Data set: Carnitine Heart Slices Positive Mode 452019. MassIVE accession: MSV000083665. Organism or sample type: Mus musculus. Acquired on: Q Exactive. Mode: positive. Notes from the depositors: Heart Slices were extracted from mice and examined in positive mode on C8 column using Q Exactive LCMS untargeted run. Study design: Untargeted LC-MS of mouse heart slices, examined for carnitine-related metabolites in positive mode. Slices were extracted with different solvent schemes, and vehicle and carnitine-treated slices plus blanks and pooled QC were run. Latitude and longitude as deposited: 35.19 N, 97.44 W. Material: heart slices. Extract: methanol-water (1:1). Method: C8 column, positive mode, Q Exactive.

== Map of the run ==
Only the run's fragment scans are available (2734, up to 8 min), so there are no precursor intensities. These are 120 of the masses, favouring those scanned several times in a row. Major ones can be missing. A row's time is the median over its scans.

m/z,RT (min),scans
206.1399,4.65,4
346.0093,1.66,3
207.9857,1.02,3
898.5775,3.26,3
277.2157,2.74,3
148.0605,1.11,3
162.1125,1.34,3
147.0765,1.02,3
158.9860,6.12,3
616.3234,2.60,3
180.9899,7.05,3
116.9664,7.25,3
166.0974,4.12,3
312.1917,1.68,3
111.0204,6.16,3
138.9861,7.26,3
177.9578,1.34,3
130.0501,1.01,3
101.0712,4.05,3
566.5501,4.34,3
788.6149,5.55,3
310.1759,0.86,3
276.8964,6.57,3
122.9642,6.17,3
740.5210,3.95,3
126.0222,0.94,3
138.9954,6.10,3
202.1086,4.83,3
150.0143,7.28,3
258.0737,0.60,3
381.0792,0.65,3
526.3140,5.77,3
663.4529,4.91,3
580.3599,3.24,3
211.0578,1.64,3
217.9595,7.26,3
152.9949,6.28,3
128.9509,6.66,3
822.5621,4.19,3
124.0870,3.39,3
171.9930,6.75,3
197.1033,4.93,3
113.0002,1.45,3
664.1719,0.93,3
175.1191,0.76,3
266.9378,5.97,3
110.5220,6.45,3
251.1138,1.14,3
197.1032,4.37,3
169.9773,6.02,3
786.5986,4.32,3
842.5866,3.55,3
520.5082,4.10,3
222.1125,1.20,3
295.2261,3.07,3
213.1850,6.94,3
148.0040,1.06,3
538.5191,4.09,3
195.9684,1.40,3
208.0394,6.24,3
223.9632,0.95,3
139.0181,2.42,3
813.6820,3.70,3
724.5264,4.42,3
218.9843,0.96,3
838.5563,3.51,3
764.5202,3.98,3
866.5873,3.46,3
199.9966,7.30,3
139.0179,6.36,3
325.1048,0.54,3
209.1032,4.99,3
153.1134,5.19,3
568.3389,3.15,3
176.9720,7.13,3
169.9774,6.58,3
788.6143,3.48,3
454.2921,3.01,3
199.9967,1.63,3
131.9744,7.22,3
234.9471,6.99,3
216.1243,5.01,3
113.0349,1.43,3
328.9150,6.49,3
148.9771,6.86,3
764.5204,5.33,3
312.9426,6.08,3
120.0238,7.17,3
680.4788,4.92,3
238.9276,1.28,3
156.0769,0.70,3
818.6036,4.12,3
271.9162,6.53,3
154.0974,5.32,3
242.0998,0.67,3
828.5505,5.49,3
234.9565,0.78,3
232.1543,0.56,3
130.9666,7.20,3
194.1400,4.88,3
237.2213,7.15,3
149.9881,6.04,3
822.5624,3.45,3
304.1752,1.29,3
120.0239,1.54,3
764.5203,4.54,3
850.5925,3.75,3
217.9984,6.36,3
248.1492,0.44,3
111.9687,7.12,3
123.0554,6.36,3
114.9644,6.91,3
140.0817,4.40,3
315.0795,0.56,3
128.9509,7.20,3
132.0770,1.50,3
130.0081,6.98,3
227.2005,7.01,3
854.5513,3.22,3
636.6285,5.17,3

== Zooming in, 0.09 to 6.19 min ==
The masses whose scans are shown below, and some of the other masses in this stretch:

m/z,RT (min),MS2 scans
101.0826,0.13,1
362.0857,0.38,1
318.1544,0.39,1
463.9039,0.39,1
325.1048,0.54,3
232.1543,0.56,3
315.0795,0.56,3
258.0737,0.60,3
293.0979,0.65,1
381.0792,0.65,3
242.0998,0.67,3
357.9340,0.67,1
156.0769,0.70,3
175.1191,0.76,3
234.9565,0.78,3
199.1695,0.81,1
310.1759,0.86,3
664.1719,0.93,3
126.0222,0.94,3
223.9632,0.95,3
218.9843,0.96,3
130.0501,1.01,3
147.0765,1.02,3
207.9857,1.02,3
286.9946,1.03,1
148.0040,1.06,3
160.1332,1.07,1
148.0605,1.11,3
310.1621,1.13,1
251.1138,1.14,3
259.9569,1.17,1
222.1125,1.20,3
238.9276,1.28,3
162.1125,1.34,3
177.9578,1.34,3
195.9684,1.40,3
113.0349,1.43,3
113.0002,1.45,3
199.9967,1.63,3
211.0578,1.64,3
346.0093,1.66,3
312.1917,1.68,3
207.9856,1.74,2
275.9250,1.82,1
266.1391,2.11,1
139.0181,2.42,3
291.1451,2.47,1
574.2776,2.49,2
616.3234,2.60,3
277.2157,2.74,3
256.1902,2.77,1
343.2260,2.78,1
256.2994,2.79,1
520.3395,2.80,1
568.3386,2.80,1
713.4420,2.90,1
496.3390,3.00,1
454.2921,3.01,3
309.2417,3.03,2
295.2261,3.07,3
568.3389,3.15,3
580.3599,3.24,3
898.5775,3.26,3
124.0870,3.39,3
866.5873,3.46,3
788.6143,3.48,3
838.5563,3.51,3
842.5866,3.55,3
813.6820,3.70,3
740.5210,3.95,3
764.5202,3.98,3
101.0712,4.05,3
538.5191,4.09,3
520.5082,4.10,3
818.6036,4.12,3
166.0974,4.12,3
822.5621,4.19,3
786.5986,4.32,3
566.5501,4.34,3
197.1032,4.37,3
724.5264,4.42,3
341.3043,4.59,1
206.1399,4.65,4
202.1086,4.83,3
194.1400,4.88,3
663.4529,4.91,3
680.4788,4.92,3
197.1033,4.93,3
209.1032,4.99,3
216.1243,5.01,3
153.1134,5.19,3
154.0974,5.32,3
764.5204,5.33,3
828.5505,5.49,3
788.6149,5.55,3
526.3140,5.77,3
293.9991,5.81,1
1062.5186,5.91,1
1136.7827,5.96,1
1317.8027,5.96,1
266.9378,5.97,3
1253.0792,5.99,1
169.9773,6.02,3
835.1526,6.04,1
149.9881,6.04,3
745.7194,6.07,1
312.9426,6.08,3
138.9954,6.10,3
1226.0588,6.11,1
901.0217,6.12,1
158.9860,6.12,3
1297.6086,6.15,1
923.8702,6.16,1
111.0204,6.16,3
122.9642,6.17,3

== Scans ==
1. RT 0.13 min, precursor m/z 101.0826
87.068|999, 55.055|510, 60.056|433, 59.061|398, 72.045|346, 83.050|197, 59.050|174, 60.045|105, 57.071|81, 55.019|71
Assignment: Tentative composition C3H9N4+. The call may need more than this one scan. Some main peaks are unassigned, so the spectrum may be mixed.

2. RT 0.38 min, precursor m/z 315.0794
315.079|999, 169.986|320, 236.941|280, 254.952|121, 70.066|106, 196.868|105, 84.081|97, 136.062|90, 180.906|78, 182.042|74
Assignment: [M+Na]+ of C10H16N2O8; best candidate, uncertain: EDTA, O=C(O)CN(CCN(CC(=O)O)CC(=O)O)CC(=O)O. This scan alone may not settle the call.
Candidates for C10H16N2O8 [M+Na]+, with the chance of each:
  0.66 EDTA, O=C(O)CN(CCN(CC(=O)O)CC(=O)O)CC(=O)O
  0.34 not listed
Fragment ions:
  70.066 C4H8N+
  84.081 C5H10N+
  315.079 precursor

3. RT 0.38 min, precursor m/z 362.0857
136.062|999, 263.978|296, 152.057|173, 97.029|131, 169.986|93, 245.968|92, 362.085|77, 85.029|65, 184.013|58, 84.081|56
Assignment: Likely formula C11H16N5O7P ([M+H]+, ion C11H17N5O7P+).
Fragment ions:
  84.081 C5H10N+
  85.029 C4H5O2+
  97.029 C5H5O2+
  169.986 C2H5NO6P+
  362.085 precursor

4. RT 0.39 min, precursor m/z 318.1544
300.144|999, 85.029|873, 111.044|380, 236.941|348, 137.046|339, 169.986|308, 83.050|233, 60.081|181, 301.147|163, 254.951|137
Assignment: Tentatively the lipid CAR 7:2;O3 (C14H23NO7, [M+H]+).
Fragment ions:
  60.081 C3H10N+
  83.050 C5H7O+
  85.029 C4H5O2+
  111.044 C6H7O2+
  137.046 C4H9O5+
  300.144 C14H22NO6+

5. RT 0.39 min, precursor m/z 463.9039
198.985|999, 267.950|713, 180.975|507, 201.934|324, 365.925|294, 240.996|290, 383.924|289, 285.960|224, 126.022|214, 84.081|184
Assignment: Reads as inorganic or metal-containing ion.

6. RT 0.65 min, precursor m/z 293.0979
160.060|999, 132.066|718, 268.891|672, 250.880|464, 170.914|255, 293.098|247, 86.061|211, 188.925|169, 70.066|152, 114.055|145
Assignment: This mass peaks at the same time as that of scan 2, and the two masses fit one molecule, C10H16N2O8, as [M+Na]+ there and [M+H]+ here. [M+H]+ of C10H16N2O8; best candidate, uncertain: EDTA, O=C(O)CN(CCN(CC(=O)O)CC(=O)O)CC(=O)O. Class: Carboxylic acids and derivatives.
Candidates for C10H16N2O8 [M+H]+, with the chance of each:
  0.58 EDTA, O=C(O)CN(CCN(CC(=O)O)CC(=O)O)CC(=O)O
  0.05 O=COCN(CCN(COC=O)CC(=O)O)CC(=O)O
  0.04 O=CC(O)N(CCN(CC(=O)O)CC(=O)O)CC(=O)O
  0.04 CC(=O)ON(CCN(CC(=O)O)CC(=O)O)CC(=O)O
  0.29 not listed
Fragment ions:
  70.066 C4H8N+
  86.061 C4H8NO+
  114.055 C5H8NO2+
  132.066 C5H10NO3+
  160.060 C6H10NO4+
  293.098 precursor

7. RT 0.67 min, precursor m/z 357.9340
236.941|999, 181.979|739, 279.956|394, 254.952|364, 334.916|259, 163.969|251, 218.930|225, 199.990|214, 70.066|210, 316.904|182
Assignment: Reads as inorganic or metal-containing ion.

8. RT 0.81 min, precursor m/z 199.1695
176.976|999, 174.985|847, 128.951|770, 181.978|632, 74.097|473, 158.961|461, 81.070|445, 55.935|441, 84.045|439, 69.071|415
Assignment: By mass alone: 81.070 C6H9+, 69.071 C5H9+.

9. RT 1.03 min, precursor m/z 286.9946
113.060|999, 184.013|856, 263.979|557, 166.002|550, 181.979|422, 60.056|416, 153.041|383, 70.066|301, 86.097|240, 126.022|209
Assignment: By mass alone: 86.097 C5H12N+, 70.066 C4H8N+.

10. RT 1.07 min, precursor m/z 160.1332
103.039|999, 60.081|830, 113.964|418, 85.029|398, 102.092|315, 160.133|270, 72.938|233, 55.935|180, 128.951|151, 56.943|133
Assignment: Ion formula C8H18NO2+; adduct and structure open. Some main peaks are unassigned, so the spectrum may be mixed.

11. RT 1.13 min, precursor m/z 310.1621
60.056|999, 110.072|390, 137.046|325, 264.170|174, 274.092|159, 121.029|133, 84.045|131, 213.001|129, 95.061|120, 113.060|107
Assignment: By mass alone: 113.060 C6H9O2+, 110.072 C5H8N3+, 95.061 C5H7N2+, 84.045 C4H6NO+.

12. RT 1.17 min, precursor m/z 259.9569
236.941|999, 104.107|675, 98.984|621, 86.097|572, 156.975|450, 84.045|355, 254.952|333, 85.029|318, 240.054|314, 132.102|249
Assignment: Unknown.

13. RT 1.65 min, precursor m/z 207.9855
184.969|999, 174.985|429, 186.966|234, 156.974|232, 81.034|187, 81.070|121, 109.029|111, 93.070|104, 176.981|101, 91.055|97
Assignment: Not annotated.

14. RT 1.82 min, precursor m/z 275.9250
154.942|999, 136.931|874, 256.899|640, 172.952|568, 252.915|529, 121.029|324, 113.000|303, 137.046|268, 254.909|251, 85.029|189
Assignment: No annotation.

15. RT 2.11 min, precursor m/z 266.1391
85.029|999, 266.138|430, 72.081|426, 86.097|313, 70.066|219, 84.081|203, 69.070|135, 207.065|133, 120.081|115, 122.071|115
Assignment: Tentative composition C14H20NO4+. The call may need more than this one scan.
Fragment ions:
  69.070 C5H9+
  70.066 C4H8N+
  72.081 C4H10N+
  84.081 C5H10N+
  85.029 C4H5O2+
  86.097 C5H12N+
  120.081 C8H10N+
  207.065 C11H11O4+
  266.138 precursor

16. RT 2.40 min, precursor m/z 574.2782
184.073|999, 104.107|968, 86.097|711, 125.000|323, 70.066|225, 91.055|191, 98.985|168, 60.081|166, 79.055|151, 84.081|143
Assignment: Level 4: C27H45NO10P+.
Fragment ions:
  60.081 C3H10N+
  70.066 C4H8N+
  79.055 C6H7+
  84.081 C5H10N+
  86.097 C5H12N+
  91.055 C7H7+
  98.985 H4O4P+
  104.107 C5H14NO+
  125.000 C2H6O4P+
  184.073 C5H15NO4P+

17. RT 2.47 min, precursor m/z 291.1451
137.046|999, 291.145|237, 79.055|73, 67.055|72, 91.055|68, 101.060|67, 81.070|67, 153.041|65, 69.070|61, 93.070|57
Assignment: Candidate ion formulas, none certain: C14H19N4O3+ 0.54. The first would be C14H18N4O3 as [M+H]+. Under C14H19N4O3+: peaks explained: 153.041 C5H5N4O2+, 137.046 C5H5N4O+, 101.060 C5H9O2+, 93.070 C7H9+, 91.055 C7H7+, 81.070 C6H9+, 79.055 C6H7+, 69.070 C5H9+, 67.055 C5H7+.

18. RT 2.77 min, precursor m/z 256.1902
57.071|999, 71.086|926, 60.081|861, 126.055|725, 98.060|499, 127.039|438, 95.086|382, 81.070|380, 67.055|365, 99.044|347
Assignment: Likely formula C14H25NO3 ([M+H]+, ion C14H26NO3+).
Fragment ions:
  57.071 C4H9+
  60.081 C3H10N+
  67.055 C5H7+
  71.086 C5H11+
  81.070 C6H9+
  95.086 C7H11+
  98.060 C5H8NO+
  99.044 C5H7O2+
  126.055 C6H8NO2+
  127.039 C6H7O3+

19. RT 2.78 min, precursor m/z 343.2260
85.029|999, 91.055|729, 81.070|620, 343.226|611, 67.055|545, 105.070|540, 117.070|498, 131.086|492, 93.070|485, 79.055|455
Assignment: The ion is best explained as C22H31O3+.
Fragment ions:
  67.055 C5H7+
  79.055 C6H7+
  81.070 C6H9+
  85.029 C4H5O2+
  91.055 C7H7+
  93.070 C7H9+
  105.070 C8H9+
  117.070 C9H9+
  131.086 C10H11+
  343.226 precursor

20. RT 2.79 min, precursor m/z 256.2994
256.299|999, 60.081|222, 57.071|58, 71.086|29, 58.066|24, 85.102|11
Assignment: Formula C17H38N, ion [M]+. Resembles Trimethyltetradecylammonium (CCCCCCCCCCCCCC[N+](C)(C)C) but not peak for peak; possibly an isomer. Chain, branch and double-bond positions are not determined. Belongs to Organic nitrogen compounds > Organonitrogen compounds.
Fragment ions:
  57.071 C4H9+
  58.066 C3H8N+
  60.081 C3H10N+
  71.086 C5H11+
  85.102 C6H13+
  256.299 precursor

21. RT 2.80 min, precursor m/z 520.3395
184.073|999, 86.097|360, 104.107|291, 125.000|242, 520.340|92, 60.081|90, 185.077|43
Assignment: Fragments are those of a lysophosphatidylcholine. Mass fits LPC 18:2, C26H50NO7P, as [M+H]+.
Fragment ions:
  60.081 C3H10N+
  86.097 C5H12N+
  104.107 C5H14NO+
  125.000 C2H6O4P+
  184.073 C5H15NO4P+
  520.340 precursor

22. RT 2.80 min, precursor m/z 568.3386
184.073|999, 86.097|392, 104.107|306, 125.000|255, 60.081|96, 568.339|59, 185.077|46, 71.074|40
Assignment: Fragments are those of a lysophosphatidylcholine. Mass fits LPC 22:6, C30H50NO7P, as [M+H]+.
Fragment ions:
  60.081 C3H10N+
  86.097 C5H12N+
  104.107 C5H14NO+
  125.000 C2H6O4P+
  184.073 C5H15NO4P+
  568.339 precursor

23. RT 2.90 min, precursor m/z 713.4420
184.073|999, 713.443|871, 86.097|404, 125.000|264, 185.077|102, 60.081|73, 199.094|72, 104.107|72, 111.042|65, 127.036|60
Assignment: By mass alone: 104.107 C5H14NO+, 86.097 C5H12N+, 60.081 C3H10N+.

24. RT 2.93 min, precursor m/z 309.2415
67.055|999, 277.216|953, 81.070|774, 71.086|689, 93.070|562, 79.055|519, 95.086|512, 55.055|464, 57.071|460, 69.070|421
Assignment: Level 3: related to FA 18:3;O, with +CH2 (+14.0157 Da). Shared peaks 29, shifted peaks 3. That gives C19H32O3 ([M+H]+). Suggests one more CH2 (methylated form or homolog). Treat the relationship as a lead only.
Fragment ions:
  55.055 C4H7+
  57.071 C4H9+
  67.055 C5H7+
  69.070 C5H9+
  71.086 C5H11+
  79.055 C6H7+
  81.070 C6H9+
  93.070 C7H9+
  95.086 C7H11+
  277.216 C18H29O2+

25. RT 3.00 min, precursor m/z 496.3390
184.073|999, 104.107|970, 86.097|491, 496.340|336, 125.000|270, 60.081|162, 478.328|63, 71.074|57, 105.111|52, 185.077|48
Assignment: LPC 16:0, C24H50NO7P, [M+H]+; lysophosphatidylcholine by its class-specific fragments.
Fragment ions:
  60.081 C3H10N+
  86.097 C5H12N+
  104.107 C5H14NO+
  125.000 C2H6O4P+
  184.073 C5H15NO4P+
  496.340 precursor

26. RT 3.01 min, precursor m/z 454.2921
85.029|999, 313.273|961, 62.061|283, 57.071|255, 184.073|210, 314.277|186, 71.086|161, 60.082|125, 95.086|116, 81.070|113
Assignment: Ion formula C21H45NO7P+; adduct and structure open.
Fragment ions:
  57.071 C4H9+
  60.082 C3H10N+
  62.061 C2H8NO+
  71.086 C5H11+
  81.070 C6H9+
  85.029 C4H5O2+
  95.086 C7H11+
  184.073 C5H15NO4P+
  313.273 C19H37O3+

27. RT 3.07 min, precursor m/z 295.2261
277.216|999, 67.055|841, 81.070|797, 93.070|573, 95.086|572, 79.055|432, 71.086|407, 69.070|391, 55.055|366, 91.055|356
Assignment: Ion formula C18H31O3+; adduct and structure open.
Fragment ions:
  55.055 C4H7+
  67.055 C5H7+
  69.070 C5H9+
  71.086 C5H11+
  79.055 C6H7+
  81.070 C6H9+
  91.055 C7H7+
  93.070 C7H9+
  95.086 C7H11+
  277.216 C18H29O2+

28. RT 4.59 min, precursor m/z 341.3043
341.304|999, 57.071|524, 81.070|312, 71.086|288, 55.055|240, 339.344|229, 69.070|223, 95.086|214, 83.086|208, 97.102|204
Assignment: By mass alone: 97.102 C7H13+, 95.086 C7H11+, 83.086 C6H11+, 81.070 C6H9+, 71.086 C5H11+, 69.070 C5H9+, 57.071 C4H9+, 55.055 C4H7+.

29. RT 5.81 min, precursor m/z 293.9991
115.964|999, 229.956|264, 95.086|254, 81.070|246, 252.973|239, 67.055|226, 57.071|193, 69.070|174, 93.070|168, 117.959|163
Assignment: By mass alone: 93.070 C7H9+, 81.070 C6H9+, 69.070 C5H9+, 67.055 C5H7+, 57.071 C4H9+.

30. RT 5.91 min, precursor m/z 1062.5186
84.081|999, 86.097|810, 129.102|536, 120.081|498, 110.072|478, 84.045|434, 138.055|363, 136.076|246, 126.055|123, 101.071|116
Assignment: By mass alone: 120.081 C8H10N+, 110.072 C5H8N3+, 101.071 C4H9N2O+, 86.097 C5H12N+, 84.081 C5H10N+, 84.045 C4H6NO+.

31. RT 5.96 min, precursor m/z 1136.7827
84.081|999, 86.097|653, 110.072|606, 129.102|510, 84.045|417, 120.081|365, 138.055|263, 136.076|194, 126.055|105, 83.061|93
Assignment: By mass alone: 120.081 C8H10N+, 110.072 C5H8N3+, 86.097 C5H12N+, 84.081 C5H10N+, 84.045 C4H6NO+, 83.061 C4H7N2+.

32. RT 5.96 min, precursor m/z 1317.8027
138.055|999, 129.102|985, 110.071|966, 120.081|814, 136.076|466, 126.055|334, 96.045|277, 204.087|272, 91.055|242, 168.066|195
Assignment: By mass alone: 120.081 C8H10N+, 110.071 C5H8N3+, 96.045 C5H6NO+, 91.055 C7H7+.

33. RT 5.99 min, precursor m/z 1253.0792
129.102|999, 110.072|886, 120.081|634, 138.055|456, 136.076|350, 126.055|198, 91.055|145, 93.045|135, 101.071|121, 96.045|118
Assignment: By mass alone: 120.081 C8H10N+, 110.072 C5H8N3+, 101.071 C4H9N2O+, 96.045 C5H6NO+, 93.045 C5H5N2+, 91.055 C7H7+.

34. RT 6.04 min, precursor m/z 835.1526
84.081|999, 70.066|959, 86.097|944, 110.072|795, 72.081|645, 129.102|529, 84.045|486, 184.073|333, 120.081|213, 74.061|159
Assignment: By mass alone: 120.081 C8H10N+, 110.072 C5H8N3+, 86.097 C5H12N+, 84.081 C5H10N+, 84.045 C4H6NO+, 74.061 C3H8NO+, 72.081 C4H10N+, 70.066 C4H8N+.

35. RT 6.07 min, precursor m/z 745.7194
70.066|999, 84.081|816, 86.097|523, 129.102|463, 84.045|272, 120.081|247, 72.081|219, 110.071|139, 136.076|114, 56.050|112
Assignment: By mass alone: 120.081 C8H10N+, 110.071 C5H8N3+, 86.097 C5H12N+, 84.081 C5H10N+, 84.045 C4H6NO+, 72.081 C4H10N+, 70.066 C4H8N+, 56.050 C3H6N+. Candidate ion formulas, none certain: C48H93N2O3+ 0.12.

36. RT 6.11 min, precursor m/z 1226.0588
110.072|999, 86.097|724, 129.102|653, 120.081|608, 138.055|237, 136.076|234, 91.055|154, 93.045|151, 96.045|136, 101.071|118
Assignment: By mass alone: 120.081 C8H10N+, 110.072 C5H8N3+, 101.071 C4H9N2O+, 96.045 C5H6NO+, 93.045 C5H5N2+, 91.055 C7H7+, 86.097 C5H12N+.

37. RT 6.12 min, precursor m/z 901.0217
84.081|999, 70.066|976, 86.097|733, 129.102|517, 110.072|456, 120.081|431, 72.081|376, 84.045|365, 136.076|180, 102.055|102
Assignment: By mass alone: 120.081 C8H10N+, 110.072 C5H8N3+, 102.055 C4H8NO2+, 86.097 C5H12N+, 84.081 C5H10N+, 84.045 C4H6NO+, 72.081 C4H10N+, 70.066 C4H8N+.

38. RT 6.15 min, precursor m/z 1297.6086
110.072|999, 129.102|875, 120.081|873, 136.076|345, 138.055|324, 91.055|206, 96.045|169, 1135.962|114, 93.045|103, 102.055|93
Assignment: By mass alone: 120.081 C8H10N+, 110.072 C5H8N3+, 102.055 C4H8NO2+, 96.045 C5H6NO+, 93.045 C5H5N2+, 91.055 C7H7+.

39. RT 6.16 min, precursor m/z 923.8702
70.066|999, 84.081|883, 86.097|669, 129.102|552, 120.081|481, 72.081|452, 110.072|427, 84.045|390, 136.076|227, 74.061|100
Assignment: By mass alone: 120.081 C8H10N+, 110.072 C5H8N3+, 86.097 C5H12N+, 84.081 C5H10N+, 84.045 C4H6NO+, 74.061 C3H8NO+, 72.081 C4H10N+, 70.066 C4H8N+.

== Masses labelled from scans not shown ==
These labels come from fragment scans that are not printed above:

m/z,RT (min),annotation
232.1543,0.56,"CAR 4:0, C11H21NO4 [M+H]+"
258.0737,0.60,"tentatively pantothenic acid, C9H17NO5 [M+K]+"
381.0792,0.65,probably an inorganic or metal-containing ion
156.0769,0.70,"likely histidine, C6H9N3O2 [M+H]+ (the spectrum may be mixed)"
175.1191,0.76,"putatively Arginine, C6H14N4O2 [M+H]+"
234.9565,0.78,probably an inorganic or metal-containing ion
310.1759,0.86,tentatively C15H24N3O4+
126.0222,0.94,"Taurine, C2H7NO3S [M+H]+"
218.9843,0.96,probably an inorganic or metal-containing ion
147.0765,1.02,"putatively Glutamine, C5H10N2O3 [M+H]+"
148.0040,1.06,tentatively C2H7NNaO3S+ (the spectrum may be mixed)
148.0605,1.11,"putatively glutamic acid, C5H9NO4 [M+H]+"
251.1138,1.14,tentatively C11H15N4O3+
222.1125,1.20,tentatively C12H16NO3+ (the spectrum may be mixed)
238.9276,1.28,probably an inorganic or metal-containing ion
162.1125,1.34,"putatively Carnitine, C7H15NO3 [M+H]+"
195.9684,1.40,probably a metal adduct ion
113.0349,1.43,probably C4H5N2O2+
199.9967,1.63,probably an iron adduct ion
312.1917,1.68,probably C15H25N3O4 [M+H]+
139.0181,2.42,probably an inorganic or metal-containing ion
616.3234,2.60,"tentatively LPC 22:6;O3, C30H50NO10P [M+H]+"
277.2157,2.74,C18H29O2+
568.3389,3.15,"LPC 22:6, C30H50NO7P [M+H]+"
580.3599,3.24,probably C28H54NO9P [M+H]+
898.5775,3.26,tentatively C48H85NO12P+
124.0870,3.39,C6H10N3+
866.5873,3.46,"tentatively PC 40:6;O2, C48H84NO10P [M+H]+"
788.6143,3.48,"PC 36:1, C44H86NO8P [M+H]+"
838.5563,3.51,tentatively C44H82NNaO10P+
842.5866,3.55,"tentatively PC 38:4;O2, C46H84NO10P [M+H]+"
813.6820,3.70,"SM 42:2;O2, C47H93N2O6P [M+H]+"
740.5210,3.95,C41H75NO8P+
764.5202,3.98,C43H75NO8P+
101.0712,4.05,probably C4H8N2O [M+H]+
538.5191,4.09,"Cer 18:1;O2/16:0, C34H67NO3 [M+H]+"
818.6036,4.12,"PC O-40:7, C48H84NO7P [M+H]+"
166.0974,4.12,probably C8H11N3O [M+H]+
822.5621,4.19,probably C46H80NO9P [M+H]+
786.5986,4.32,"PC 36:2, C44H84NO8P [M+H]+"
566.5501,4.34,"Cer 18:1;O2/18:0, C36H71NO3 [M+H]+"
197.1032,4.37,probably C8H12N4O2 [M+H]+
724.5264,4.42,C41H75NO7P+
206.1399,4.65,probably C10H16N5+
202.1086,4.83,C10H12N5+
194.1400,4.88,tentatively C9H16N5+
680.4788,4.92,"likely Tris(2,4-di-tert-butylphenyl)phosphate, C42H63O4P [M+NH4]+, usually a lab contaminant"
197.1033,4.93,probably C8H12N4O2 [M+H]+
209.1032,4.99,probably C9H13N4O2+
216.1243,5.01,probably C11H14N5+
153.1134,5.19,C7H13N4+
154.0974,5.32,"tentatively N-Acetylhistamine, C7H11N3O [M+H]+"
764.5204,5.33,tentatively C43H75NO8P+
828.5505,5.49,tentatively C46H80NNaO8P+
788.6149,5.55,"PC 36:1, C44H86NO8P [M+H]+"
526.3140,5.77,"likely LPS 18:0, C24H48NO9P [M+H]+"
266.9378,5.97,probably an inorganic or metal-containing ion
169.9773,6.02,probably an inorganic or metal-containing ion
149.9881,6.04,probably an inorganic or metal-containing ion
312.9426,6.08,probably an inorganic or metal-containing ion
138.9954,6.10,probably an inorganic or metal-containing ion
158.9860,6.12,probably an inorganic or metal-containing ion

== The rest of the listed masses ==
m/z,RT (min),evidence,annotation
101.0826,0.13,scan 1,tentatively C3H9N4+ (the spectrum may be mixed)
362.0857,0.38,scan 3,probably C11H16N5O7P [M+H]+
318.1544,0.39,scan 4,"tentatively CAR 7:2;O3, C14H23NO7 [M+H]+"
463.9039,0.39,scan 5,probably an inorganic or metal-containing ion
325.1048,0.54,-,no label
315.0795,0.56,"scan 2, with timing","probably [M+Na]+ of the molecule that gives 293.0979 (tentatively EDTA), usually a lab contaminant"
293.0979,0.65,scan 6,"tentatively EDTA, C10H16N2O8 [M+H]+, usually a lab contaminant"
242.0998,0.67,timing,probably [M+Na]+ of the molecule that gives 258.0737 (tentatively pantothenic acid)
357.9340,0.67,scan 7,probably an inorganic or metal-containing ion
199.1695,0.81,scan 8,no label
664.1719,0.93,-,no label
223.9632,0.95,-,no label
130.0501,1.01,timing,probably [M+H-NH3]+ of the molecule that gives 147.0765 (putatively Glutamine)
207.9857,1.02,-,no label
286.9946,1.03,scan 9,no label
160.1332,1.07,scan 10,probably C8H18NO2+ (the spectrum may be mixed)
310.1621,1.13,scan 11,no label
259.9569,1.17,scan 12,no label
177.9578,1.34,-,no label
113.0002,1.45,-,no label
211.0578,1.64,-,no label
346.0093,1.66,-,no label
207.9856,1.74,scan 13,no label
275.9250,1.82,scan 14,no label
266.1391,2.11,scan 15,tentatively C14H20NO4+
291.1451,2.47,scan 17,no label
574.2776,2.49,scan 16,C27H45NO10P+
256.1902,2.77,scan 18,probably C14H25NO3 [M+H]+
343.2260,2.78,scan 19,C22H31O3+
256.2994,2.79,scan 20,"tentatively Trimethyltetradecylammonium or an isomer, C17H38N [M]+, usually a lab contaminant"
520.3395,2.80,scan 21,"LPC 18:2, C26H50NO7P [M+H]+"
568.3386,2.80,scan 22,"LPC 22:6, C30H50NO7P [M+H]+"
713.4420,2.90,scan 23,no label
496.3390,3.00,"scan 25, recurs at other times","LPC 16:0, C24H50NO7P [M+H]+ (perhaps background, or a peak's tail)"
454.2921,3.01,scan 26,C21H45NO7P+
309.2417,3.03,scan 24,probably C19H32O3 [M+H]+
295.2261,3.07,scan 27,C18H31O3+
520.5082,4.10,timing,probably [M+H-H2O]+ of the molecule that gives 538.5191 (Cer 18:1;O2/16:0)
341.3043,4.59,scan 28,no label
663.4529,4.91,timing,"probably [M+H]+ of the molecule that gives 680.4788 (likely Tris(2,4-di-tert-butylphenyl)phosphate), usually a lab contaminant"
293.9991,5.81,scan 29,no label
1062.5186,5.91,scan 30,no label
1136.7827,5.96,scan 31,no label
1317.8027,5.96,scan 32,no label
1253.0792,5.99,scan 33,no label
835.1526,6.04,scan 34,no label
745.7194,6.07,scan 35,no label
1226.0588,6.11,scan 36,no label
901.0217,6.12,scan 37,no label
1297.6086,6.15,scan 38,no label
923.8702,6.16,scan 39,no label
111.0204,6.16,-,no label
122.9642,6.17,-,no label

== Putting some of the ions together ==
- At 0.60 min, 2 masses probably come from one molecule, tentatively pantothenic acid (C9H17NO5): 258.0737 [M+K]+ and 242.0998 [M+Na]+.
- At 0.65 min, 2 masses probably come from one molecule, tentatively EDTA (C10H16N2O8), usually a lab contaminant: 293.0979 [M+H]+ and 315.0795 [M+Na]+.
- At 1.02 min, 2 masses probably come from one molecule, putatively Glutamine (C5H10N2O3): 147.0765 [M+H]+ and 130.0501 [M+H-NH3]+.
- At 4.09 min, 2 masses probably come from one molecule, Cer 18:1;O2/16:0 (C34H67NO3): 538.5191 [M+H]+ and 520.5082 [M+H-H2O]+.
- At 4.92 min, 2 masses probably come from one molecule, likely Tris(2,4-di-tert-butylphenyl)phosphate (C42H63O4P), usually a lab contaminant: 680.4788 [M+NH4]+ and 663.4529 [M+H]+.